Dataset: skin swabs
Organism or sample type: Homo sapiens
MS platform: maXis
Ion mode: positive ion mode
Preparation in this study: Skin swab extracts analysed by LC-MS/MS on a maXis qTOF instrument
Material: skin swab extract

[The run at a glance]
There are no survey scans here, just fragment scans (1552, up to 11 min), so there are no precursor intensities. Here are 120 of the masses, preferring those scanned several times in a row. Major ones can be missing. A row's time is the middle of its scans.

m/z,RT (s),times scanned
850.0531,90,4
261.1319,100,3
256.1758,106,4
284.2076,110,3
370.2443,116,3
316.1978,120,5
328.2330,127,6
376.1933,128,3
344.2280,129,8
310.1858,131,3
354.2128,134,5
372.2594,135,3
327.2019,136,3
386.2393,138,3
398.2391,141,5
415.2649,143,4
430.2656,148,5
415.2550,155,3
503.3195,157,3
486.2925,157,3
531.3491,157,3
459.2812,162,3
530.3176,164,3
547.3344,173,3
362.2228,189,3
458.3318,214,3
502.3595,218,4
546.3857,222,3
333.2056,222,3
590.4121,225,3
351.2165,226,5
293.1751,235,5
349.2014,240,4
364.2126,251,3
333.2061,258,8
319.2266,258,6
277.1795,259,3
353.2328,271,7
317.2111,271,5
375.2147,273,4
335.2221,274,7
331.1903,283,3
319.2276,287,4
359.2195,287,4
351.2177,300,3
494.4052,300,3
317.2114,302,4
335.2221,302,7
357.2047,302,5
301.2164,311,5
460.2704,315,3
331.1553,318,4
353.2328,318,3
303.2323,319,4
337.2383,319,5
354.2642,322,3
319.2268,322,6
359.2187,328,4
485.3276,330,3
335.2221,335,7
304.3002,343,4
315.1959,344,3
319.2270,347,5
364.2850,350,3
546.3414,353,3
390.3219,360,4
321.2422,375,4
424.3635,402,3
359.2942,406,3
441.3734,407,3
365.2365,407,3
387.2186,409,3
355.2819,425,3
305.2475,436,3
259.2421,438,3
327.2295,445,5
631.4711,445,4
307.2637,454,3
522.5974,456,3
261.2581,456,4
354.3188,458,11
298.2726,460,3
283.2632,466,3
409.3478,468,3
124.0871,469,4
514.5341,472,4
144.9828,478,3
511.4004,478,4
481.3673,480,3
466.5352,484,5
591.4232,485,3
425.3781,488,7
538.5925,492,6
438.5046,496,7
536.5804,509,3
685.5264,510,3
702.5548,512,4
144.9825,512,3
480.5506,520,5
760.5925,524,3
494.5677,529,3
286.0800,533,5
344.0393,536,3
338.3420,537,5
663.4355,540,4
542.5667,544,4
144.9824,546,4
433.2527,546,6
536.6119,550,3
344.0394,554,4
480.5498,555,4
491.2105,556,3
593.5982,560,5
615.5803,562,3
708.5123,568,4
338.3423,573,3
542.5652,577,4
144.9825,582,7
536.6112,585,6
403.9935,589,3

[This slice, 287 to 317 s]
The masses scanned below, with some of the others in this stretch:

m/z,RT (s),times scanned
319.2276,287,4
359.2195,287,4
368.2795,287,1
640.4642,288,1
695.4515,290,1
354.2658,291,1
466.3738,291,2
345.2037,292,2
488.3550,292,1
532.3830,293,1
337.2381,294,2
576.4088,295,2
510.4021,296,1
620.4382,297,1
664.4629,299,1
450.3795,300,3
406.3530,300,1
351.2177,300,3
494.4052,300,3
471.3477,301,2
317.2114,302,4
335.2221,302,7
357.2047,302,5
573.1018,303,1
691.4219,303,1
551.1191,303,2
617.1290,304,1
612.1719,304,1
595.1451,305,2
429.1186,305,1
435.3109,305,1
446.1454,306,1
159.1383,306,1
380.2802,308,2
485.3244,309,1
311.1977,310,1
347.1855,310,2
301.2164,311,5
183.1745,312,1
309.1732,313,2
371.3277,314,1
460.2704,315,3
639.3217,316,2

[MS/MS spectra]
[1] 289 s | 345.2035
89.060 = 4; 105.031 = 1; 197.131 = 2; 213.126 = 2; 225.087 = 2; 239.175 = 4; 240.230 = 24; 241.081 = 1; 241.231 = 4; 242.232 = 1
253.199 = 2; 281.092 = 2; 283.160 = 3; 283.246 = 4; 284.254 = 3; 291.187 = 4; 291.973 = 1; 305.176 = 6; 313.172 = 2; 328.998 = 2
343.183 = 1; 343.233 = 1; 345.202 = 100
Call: Tentative composition C19H30NaO4+. This ion alone may not settle the call.

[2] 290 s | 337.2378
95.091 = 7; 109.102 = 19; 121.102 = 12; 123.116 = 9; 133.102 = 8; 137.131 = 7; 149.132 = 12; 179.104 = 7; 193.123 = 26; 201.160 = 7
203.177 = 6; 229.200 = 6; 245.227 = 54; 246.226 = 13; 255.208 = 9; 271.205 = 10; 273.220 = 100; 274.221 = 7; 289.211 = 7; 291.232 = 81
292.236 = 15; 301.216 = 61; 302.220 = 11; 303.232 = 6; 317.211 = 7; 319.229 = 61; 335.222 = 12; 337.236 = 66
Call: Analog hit: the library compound | C=CC1(C)CC(O)C2(CCC3C(C)(C(=O)O)CCCC3(C)C2=O)C1 | [M+H]+ | delta +2.0157 | +H2. 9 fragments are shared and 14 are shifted. Ion C20H33O4+, neutral C20H32O4. The formula is firmer than the structure.
Peak formulas, by exact mass:
109.102 = C8H13+
121.102 = C9H13+
123.116 = C9H15+
133.102 = C10H13+
137.131 = C10H17+
149.132 = C11H17+
193.123 = C12H17O2+
245.227 = C18H29+ loss of C2H4O4
255.208 = C19H27+
271.205 = C19H27O+
273.220 = C19H29O+ loss of CH2O2 + H2O
291.232 = C19H31O2+ loss of CH2O2
301.216 = C20H29O2+ loss of 2 H2O
319.229 = C20H31O3+ loss of H2O
337.236 = C20H33O4+ precursor

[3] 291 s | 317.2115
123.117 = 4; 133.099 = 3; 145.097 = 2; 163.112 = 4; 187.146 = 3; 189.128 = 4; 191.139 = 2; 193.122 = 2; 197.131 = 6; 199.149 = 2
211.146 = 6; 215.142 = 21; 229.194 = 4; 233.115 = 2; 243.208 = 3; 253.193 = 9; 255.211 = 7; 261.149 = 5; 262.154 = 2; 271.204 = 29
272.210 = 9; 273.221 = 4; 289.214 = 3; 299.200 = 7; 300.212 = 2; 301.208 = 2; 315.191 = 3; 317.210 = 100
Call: Ion formula C20H29O3+; adduct and structure open. Likely class: Prenol lipids.
Peak formulas, by exact mass:
123.117 = C9H15+
133.099 = C10H13+
163.112 = C11H15O+
187.146 = C14H19+
189.128 = C13H17O+
193.122 = C12H17O2+
197.131 = C15H17+
199.149 = C15H19+
211.146 = C16H19+
215.142 = C15H19O+
229.194 = C17H25+ loss of C3H4O3
233.115 = C14H17O3+ loss of C6H12
243.208 = C18H27+ loss of C2H2O3
253.193 = C19H25+ loss of CH2O2 + H2O
255.211 = C19H27+ loss of CH2O3
261.149 = C16H21O3+ loss of C4H8
271.204 = C19H27O+ loss of CH2O2
273.221 = C19H29O+ loss of CO2
289.214 = C19H29O2+ loss of CO
299.200 = C20H27O2+ loss of H2O
317.210 = C20H29O3+ precursor

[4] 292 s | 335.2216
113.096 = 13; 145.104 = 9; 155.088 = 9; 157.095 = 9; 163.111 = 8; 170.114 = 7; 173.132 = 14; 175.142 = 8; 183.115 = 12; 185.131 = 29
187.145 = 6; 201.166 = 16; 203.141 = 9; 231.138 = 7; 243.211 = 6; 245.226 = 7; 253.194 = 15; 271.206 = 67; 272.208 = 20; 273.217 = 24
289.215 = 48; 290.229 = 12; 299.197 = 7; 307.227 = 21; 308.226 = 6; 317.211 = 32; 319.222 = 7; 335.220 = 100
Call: Ion formula C20H31O4+; adduct and structure open.
Peak formulas, by exact mass:
113.096 = C7H13O+
163.111 = C11H15O+
173.132 = C13H17+
183.115 = C14H15+
185.131 = C14H17+
201.166 = C15H21+
203.141 = C14H19O+
231.138 = C15H19O2+
243.211 = C18H27+ loss of C2H4O4
245.226 = C18H29+ loss of C2H2O4
253.194 = C19H25+
271.206 = C19H27O+ loss of CH2O2 + H2O
289.215 = C19H29O2+ loss of CH2O2
299.197 = C20H27O2+ loss of 2 H2O
307.227 = C19H31O3+ loss of CO
317.211 = C20H29O3+ loss of H2O
335.220 = C20H31O4+ precursor

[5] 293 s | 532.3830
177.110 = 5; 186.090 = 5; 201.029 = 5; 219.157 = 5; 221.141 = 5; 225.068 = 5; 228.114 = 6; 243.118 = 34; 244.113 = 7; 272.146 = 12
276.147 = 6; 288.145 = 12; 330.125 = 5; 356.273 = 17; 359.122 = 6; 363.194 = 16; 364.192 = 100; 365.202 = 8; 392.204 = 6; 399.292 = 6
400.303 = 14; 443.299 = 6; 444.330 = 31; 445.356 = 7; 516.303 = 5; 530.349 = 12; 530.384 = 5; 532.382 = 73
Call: Formula candidates: C28H54NO8+ 0.25.

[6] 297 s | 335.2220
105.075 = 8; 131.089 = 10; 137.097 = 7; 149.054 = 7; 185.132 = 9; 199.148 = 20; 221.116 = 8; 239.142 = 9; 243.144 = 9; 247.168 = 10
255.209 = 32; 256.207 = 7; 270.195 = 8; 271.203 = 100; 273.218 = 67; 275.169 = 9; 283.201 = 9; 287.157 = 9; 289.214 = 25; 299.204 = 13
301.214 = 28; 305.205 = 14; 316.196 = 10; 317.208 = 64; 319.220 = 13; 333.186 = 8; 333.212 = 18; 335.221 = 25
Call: Ion formula C20H31O4+; adduct and structure open.
Peak formulas, by exact mass:
137.097 = C9H13O+
185.132 = C14H17+
199.148 = C15H19+
221.116 = C13H17O3+
239.142 = C17H19O+
247.168 = C16H23O2+ loss of C4H8O2
255.209 = C19H27+ loss of CH4O4
271.203 = C19H27O+ loss of CH2O2 + H2O
273.218 = C19H29O+ loss of CH2O3
289.214 = C19H29O2+ loss of CH2O2
317.208 = C20H29O3+ loss of H2O
335.221 = C20H31O4+ precursor

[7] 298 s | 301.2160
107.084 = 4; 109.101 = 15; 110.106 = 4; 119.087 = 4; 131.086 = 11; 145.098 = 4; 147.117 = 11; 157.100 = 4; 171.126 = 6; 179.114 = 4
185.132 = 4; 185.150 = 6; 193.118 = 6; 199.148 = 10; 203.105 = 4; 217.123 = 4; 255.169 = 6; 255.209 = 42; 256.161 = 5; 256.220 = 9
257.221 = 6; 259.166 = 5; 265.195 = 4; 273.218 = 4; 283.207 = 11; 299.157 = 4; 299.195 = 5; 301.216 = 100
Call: Ion formula C20H29O2+; adduct and structure open.
Peak formulas, by exact mass:
107.084 = C8H11+
109.101 = C8H13+
119.087 = C9H11+
131.086 = C10H11+
147.117 = C11H15+
157.100 = C12H13+
185.132 = C14H17+
199.148 = C15H19+
203.105 = C13H15O2+ loss of C7H14
217.123 = C14H17O2+ loss of C6H12
255.209 = C19H27+ loss of CH2O2
259.166 = C17H23O2+ loss of C3H6
265.195 = C20H25+ loss of 2 H2O
273.218 = C19H29O+ loss of CO
283.207 = C20H27O+ loss of H2O
301.216 = C20H29O2+ precursor

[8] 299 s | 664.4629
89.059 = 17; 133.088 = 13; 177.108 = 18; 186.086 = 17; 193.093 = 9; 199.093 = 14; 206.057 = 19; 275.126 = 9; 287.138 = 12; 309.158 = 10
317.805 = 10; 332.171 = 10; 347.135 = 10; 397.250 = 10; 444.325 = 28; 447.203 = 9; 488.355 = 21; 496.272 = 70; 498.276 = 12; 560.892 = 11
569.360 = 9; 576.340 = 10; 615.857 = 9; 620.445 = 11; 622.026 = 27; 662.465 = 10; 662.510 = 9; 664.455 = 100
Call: By mass alone: 89.059 C4H9O2+.

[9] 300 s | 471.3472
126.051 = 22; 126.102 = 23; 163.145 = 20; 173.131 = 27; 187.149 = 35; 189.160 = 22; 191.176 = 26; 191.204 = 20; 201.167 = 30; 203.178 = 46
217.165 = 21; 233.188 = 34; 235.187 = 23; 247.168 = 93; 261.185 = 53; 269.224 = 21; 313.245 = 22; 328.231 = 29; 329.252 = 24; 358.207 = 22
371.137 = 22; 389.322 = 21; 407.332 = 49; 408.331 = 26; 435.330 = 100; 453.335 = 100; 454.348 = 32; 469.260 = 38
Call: Ion formula C30H47O4+; adduct and structure open.
Peak formulas, by exact mass:
173.131 = C13H17+
187.149 = C14H19+
203.178 = C15H23+
233.188 = C16H25O+
247.168 = C16H23O2+
261.185 = C17H25O2+
269.224 = C20H29+
389.322 = C29H41+
407.332 = C29H43O+ loss of CH2O2 + H2O
435.330 = C30H43O2+ loss of 2 H2O
453.335 = C30H45O3+ loss of H2O

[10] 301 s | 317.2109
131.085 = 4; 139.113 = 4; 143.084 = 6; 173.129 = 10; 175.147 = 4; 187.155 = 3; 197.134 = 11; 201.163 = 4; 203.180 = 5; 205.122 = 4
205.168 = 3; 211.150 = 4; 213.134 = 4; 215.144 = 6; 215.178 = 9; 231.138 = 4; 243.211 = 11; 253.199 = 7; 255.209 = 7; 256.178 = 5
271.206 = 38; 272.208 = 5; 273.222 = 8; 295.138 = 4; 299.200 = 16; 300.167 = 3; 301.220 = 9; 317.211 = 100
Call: Ion formula C20H29O3+; adduct and structure open.
Peak formulas, by exact mass:
131.085 = C10H11+
139.113 = C9H15O+
143.084 = C11H11+
175.147 = C13H19+
197.134 = C15H17+
201.163 = C15H21+
203.180 = C15H23+
205.122 = C13H17O2+
211.150 = C16H19+
215.144 = C15H19O+
215.178 = C16H23+
231.138 = C15H19O2+ loss of C5H10O
243.211 = C18H27+ loss of C2H2O3
255.209 = C19H27+ loss of CH2O3
271.206 = C19H27O+ loss of CH2O2
273.222 = C19H29O+ loss of CO2
299.200 = C20H27O2+ loss of H2O
317.211 = C20H29O3+ precursor

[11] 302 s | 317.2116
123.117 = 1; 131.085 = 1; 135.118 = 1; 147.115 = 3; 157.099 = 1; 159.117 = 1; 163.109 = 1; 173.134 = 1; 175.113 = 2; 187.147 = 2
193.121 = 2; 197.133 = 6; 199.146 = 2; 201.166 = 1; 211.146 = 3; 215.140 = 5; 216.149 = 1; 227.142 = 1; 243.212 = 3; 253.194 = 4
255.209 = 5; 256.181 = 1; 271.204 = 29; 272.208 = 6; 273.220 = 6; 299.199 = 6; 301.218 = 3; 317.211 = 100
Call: Ion formula C20H29O3+; adduct and structure open.
Peak formulas, by exact mass:
123.117 = C9H15+
131.085 = C10H11+
135.118 = C10H15+
147.115 = C11H15+
157.099 = C12H13+
173.134 = C13H17+
175.113 = C12H15O+
187.147 = C14H19+
193.121 = C12H17O2+
197.133 = C15H17+
199.146 = C15H19+
211.146 = C16H19+
215.140 = C15H19O+
243.212 = C18H27+ loss of C2H2O3
253.194 = C19H25+ loss of CH2O2 + H2O
255.209 = C19H27+ loss of CH2O3
271.204 = C19H27O+ loss of CH2O2
273.220 = C19H29O+ loss of CO2
299.199 = C20H27O2+ loss of H2O
317.211 = C20H29O3+ precursor

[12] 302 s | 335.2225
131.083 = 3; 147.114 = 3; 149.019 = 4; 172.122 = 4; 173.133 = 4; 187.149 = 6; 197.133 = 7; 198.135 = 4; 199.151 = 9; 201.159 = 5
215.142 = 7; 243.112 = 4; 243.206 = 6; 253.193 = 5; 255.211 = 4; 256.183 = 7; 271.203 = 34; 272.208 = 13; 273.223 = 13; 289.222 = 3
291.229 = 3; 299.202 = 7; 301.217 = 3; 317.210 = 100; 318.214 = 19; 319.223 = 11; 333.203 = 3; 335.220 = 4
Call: Ion formula C20H31O4+; adduct and structure open.
Peak formulas, by exact mass:
173.133 = C13H17+
187.149 = C14H19+
215.142 = C15H19O+
253.193 = C19H25+
255.211 = C19H27+ loss of CH4O4
271.203 = C19H27O+ loss of CH2O2 + H2O
273.223 = C19H29O+ loss of CH2O3
299.202 = C20H27O2+ loss of 2 H2O
317.210 = C20H29O3+ loss of H2O
335.220 = C20H31O4+ precursor

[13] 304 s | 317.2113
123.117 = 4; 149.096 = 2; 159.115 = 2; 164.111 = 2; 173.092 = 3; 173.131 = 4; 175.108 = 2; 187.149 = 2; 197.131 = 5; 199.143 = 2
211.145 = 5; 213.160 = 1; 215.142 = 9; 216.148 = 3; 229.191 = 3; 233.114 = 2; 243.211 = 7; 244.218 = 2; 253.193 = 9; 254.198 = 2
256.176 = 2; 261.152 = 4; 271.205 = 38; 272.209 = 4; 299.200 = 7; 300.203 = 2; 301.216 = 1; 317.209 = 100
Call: Ion formula C20H29O3+; adduct and structure open. Likely class: Prenol lipids.
Peak formulas, by exact mass:
123.117 = C9H15+
149.096 = C10H13O+
159.115 = C12H15+
173.131 = C13H17+
187.149 = C14H19+
197.131 = C15H17+
211.145 = C16H19+
215.142 = C15H19O+
233.114 = C14H17O3+ loss of C6H12
243.211 = C18H27+ loss of C2H2O3
253.193 = C19H25+ loss of CH2O2 + H2O
271.205 = C19H27O+ loss of CH2O2
299.200 = C20H27O2+ loss of H2O
317.209 = C20H29O3+ precursor

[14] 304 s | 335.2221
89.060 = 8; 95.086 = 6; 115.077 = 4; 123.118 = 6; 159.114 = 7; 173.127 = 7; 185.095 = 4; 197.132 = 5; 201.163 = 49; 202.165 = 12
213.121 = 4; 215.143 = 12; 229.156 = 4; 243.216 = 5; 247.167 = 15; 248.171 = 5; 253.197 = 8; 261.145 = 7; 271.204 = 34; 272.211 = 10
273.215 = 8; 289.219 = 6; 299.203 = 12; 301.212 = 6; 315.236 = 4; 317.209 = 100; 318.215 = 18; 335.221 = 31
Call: Ion formula C20H31O4+; adduct and structure open.
Peak formulas, by exact mass:
95.086 = C7H11+
123.118 = C9H15+
201.163 = C15H21+
215.143 = C15H19O+
229.156 = C16H21O+
247.167 = C16H23O2+ loss of C4H8O2
253.197 = C19H25+
271.204 = C19H27O+ loss of CH2O2 + H2O
289.219 = C19H29O2+ loss of CH2O2
299.203 = C20H27O2+ loss of 2 H2O
317.209 = C20H29O3+ loss of H2O
335.221 = C20H31O4+ precursor

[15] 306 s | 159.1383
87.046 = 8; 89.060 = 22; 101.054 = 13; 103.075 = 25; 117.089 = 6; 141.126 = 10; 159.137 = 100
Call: Likely formula C9H18O2 ([M+H]+, ion C9H19O2+).
Peak formulas, by exact mass:
103.075 = C5H11O2+ loss of C4H8
141.126 = C9H17O+ loss of H2O
159.137 = C9H19O2+ precursor
Ranked candidates for C9H18O2 [M+H]+:
7-methyloctanoic acid, CC(C)CCCCCC(=O)O (14%)
Perlargonic acid, CCCCCCCCC(=O)O (9%)
4-Methyl-octanoic Acid, CCCCC(C)CCC(=O)O (5%)
6-methyloctanoic acid, CCC(C)CCCCC(=O)O (4%)
2-methyloctanoic acid, CCCCCCC(C)C(=O)O (3%)
other (65%)

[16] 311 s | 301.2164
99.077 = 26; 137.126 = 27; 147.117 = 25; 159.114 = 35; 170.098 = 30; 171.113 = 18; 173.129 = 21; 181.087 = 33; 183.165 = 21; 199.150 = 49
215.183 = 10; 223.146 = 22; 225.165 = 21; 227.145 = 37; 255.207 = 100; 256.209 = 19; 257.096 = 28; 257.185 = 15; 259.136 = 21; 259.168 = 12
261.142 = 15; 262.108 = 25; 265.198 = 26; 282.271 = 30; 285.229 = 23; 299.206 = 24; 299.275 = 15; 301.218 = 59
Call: Tentative composition C20H29O2+. Some main peaks are unassigned, so the spectrum may be mixed.

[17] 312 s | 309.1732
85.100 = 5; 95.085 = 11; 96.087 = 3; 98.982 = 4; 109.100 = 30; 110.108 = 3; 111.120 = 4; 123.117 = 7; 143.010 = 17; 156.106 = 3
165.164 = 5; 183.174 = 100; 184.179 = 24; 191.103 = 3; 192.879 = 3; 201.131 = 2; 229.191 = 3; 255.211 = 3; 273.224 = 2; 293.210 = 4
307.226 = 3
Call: Likely formula C14H28O5S ([M+H]+, ion C14H29O5S+).
Peak formulas, by exact mass:
85.100 = C6H13+
95.085 = C7H11+
109.100 = C8H13+
123.117 = C9H15+
165.164 = C12H21+
183.174 = C12H23O+
Ranked candidates for C14H28O5S [M+H]+:
2-dodecanoyloxyethanesulfonic acid, CCCCCCCCCCCC(=O)OCCS(=O)(=O)O (43%)
other (57%)

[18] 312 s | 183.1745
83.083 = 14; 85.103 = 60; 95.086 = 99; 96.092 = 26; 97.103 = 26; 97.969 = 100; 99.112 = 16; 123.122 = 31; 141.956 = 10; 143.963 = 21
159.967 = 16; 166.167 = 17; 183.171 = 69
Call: By mass alone: 97.103 C7H13+, 85.103 C6H13+.

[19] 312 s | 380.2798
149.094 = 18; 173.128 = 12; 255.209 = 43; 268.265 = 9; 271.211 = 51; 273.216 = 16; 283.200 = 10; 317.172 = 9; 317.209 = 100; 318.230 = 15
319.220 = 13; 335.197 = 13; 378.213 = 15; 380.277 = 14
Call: Tentative composition C22H38NO4+.
Peak formulas, by exact mass:
255.209 = C19H27+
268.265 = C17H34NO+
317.209 = C20H29O3+
380.277 = C22H38NO4+ precursor

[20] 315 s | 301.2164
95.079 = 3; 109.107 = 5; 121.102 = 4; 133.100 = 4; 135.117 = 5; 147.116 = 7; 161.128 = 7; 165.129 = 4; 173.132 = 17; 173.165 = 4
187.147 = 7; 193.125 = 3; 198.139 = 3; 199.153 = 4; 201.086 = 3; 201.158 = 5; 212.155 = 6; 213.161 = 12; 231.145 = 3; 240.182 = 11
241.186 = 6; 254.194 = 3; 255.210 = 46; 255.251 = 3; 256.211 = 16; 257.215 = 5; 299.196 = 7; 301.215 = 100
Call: Ion formula C20H29O2+; adduct and structure open.
Peak formulas, by exact mass:
121.102 = C9H13+
133.100 = C10H13+
135.117 = C10H15+
147.116 = C11H15+
165.129 = C11H17O+
173.132 = C13H17+
187.147 = C14H19+
213.161 = C16H21+ loss of C4H8O2
255.210 = C19H27+ loss of CH2O2
301.215 = C20H29O2+ precursor

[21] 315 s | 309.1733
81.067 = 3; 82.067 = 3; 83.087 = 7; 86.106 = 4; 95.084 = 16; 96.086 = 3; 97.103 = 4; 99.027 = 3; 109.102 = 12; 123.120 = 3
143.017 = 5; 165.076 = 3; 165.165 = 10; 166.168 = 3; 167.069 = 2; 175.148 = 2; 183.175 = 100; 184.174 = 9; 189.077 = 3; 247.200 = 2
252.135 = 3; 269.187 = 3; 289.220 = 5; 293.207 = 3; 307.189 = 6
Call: Likely formula C14H28O5S ([M+H]+, ion C14H29O5S+).
Peak formulas, by exact mass:
83.087 = C6H11+
95.084 = C7H11+
109.102 = C8H13+
143.017 = C6H7O2S+
165.165 = C12H21+
183.175 = C12H23O+
Ranked candidates for C14H28O5S [M+H]+:
2-dodecanoyloxyethanesulfonic acid, CCCCCCCCCCCC(=O)OCCS(=O)(=O)O (43%)
other (57%)

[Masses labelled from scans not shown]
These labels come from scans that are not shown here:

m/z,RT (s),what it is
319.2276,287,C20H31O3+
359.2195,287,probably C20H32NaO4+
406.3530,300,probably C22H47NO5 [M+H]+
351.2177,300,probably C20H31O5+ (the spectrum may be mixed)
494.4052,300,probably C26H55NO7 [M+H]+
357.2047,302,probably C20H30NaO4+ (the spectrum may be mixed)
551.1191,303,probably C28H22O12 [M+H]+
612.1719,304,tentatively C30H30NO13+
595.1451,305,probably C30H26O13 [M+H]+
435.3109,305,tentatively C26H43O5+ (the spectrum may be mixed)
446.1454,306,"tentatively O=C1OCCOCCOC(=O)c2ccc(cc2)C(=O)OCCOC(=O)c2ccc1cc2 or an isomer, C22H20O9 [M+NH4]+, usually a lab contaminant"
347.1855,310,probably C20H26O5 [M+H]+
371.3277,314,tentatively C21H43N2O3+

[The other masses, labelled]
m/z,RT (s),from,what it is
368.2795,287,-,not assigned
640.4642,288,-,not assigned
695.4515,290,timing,probably [2M+Na]+ of the molecule that gives 337.2381 (C20H32O4)
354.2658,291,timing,probably [M+NH4]+ of the molecule that gives 337.2381 (C20H32O4)
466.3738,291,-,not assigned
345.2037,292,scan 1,tentatively C19H30NaO4+
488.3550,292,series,"likely an ethoxylated polymer, in a series with steps of C2H4O"
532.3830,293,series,"likely an ethoxylated polymer, in a series with steps of C2H4O"
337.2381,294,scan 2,probably C20H32O4 [M+H]+
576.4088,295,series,"likely an ethoxylated polymer, in a series with steps of C2H4O"
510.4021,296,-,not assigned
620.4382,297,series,"likely an ethoxylated polymer, in a series with steps of C2H4O"
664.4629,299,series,"likely an ethoxylated polymer, in a series with steps of C2H4O"
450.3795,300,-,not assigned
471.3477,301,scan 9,C30H47O4+
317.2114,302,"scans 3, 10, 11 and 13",C20H29O3+
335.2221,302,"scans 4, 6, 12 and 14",C20H31O4+
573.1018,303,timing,probably [M+Na]+ of the molecule that gives 551.1191 (C28H22O12)
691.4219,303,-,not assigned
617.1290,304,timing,probably [M+Na]+ of the molecule that gives 595.1451 (C30H26O13)
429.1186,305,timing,"probably [M+H]+ of the molecule that gives 446.1454 (C22H20O9), usually a lab contaminant"
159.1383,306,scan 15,probably C9H18O2 [M+H]+
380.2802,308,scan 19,tentatively C22H38NO4+
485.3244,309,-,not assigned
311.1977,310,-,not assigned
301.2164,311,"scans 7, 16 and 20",C20H29O2+
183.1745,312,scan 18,not assigned
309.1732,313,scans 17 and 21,probably C14H28O5S [M+H]+
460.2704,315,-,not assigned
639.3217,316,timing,probably [2M+Na]+ of the molecule that gives 309.1732 (C14H28O5S)

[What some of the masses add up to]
- At 294 s, 3 masses probably come from one molecule, C20H32O4: 337.2381 [M+H]+, 354.2658 [M+NH4]+ and 695.4515 [2M+Na]+.
- At 303 s, 2 masses probably come from one molecule, C28H22O12: 551.1191 [M+H]+ and 573.1018 [M+Na]+.
- At 305 s, 2 masses probably come from one molecule, C30H26O13: 595.1451 [M+H]+ and 617.1290 [M+Na]+.
- At 306 s, 2 masses probably come from one molecule, tentatively O=C1OCCOCCOC(=O)c2ccc(cc2)C(=O)OCCOC(=O)c2ccc1cc2 or an isomer (C22H20O9), usually a lab contaminant: 446.1454 [M+NH4]+ and 429.1186 [M+H]+.
- At 313 s, 2 masses probably come from one molecule, C14H28O5S: 309.1732 [M+H]+ and 639.3217 [2M+Na]+.